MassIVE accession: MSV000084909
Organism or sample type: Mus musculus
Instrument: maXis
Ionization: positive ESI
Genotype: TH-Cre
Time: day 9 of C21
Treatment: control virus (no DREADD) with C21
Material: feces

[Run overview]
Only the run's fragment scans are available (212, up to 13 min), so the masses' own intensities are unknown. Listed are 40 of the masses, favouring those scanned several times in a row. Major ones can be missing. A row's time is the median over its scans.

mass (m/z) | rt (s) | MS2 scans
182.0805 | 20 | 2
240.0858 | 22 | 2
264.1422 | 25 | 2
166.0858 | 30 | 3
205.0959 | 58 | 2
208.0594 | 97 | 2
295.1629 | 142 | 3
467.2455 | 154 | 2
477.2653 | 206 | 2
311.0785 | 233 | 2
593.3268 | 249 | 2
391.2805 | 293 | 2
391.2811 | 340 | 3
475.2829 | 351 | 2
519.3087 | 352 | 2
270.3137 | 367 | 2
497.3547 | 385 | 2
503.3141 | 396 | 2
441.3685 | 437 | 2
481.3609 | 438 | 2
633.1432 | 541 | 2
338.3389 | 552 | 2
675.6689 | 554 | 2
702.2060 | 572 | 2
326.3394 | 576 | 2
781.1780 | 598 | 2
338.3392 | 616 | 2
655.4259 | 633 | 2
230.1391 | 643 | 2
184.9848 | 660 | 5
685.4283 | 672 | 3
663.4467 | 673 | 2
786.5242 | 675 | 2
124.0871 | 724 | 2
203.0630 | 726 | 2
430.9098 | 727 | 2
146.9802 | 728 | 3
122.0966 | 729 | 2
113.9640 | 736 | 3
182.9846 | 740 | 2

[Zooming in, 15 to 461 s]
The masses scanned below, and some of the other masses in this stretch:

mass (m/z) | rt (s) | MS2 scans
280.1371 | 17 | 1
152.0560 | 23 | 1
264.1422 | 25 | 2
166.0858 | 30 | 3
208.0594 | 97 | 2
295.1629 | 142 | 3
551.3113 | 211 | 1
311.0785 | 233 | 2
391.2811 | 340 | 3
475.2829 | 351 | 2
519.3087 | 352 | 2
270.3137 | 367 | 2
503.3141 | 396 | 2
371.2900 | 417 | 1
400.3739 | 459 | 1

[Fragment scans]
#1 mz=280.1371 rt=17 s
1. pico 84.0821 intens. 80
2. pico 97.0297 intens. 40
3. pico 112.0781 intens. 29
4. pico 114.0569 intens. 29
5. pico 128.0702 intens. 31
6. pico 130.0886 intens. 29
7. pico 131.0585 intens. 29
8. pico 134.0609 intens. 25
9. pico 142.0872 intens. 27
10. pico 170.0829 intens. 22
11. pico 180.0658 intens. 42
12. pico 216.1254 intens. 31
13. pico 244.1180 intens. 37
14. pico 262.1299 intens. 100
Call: Best ion formula, uncertain: C11H22NO7+.
Assigned peaks:
84.0821: C5H10N+
97.0297: C5H5O2+
112.0781: C6H10NO+
114.0569: C5H8NO2+
128.0702: C6H10NO2+
130.0886: C6H12NO2+
134.0609: C8H8NO+
142.0872: C7H12NO2+
170.0829: C8H12NO3+
180.0658: C9H10NO3+
216.1254: C10H18NO4+ loss of CH2O2 + H2O
244.1180: C11H18NO5+ loss of 2 H2O
262.1299: C11H20NO6+ loss of H2O
Ranked candidates for C11H21NO7 [M+H]+:
CC(C)C(NCC(=O)C(O)C(O)C(O)CO)C(=O)O 8%
N-(1-deoxy-fructopyranos-1-yl)-valine betaine, CC(C)C(NCC1(O)OCC(O)C(O)C1O)C(=O)O 5%
other 87%

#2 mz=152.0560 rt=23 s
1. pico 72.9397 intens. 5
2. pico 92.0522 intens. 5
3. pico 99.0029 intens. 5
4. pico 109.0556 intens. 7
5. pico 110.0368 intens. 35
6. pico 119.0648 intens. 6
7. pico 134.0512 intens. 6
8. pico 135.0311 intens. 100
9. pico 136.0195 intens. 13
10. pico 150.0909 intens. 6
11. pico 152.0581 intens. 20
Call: Composition C5H6N5O+; not identified further. Class: Imidazopyrimidines. A better scan would help confirm this.
Assigned peaks:
110.0368: C4H4N3O+ loss of CH2N2
135.0311: C5H3N4O+ loss of NH3
152.0581: C5H6N5O+ precursor

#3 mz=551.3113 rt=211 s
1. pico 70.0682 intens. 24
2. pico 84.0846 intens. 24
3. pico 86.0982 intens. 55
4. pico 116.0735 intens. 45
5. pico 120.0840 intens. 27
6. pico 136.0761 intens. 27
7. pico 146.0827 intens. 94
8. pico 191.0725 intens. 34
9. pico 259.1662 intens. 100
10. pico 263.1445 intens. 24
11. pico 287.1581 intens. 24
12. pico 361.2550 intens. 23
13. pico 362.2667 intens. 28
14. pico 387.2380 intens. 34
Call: Low-mass fragments fit 146.0827 C6H12NO3+, 86.0982 C5H12N+. Commonly read as 86.0982 (leucine or isoleucine immonium), though other structures fit.

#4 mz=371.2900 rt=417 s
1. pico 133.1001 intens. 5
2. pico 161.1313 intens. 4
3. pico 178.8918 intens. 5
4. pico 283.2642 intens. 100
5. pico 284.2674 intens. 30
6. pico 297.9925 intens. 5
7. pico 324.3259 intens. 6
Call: Formula candidates: C25H39O2+, score 0.22.

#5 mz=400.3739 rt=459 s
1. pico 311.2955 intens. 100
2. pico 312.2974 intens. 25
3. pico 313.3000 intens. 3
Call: Tentatively 2-hydroxyethyl-dimethyl-(2-octadecanoyloxyethyl)azanium, CCCCCCCCCCCCCCCCCC(=O)OCC[N+](C)(C)CCO or a related isomer (C24H50NO3, [M]+).
Assigned peaks:
311.2955: C20H39O2+ loss of C4H11NO

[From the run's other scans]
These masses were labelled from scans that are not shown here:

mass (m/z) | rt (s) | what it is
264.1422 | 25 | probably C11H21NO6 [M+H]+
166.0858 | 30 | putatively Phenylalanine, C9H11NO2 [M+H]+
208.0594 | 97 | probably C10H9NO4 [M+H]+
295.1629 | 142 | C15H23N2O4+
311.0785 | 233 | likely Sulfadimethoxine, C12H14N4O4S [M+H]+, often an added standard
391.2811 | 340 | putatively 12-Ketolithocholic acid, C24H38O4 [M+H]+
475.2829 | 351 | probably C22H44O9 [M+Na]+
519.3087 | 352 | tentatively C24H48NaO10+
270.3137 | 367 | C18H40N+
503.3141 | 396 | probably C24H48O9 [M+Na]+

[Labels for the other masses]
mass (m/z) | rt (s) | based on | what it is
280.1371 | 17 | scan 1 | tentatively C11H22NO7+
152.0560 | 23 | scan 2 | probably C5H6N5O+
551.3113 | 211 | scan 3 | no label
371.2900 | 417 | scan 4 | no label
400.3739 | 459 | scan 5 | tentatively 2-hydroxyethyl-dimethyl-(2-octadecanoyloxyethyl)azanium or an isomer, C24H50NO3 [M]+, usually a lab contaminant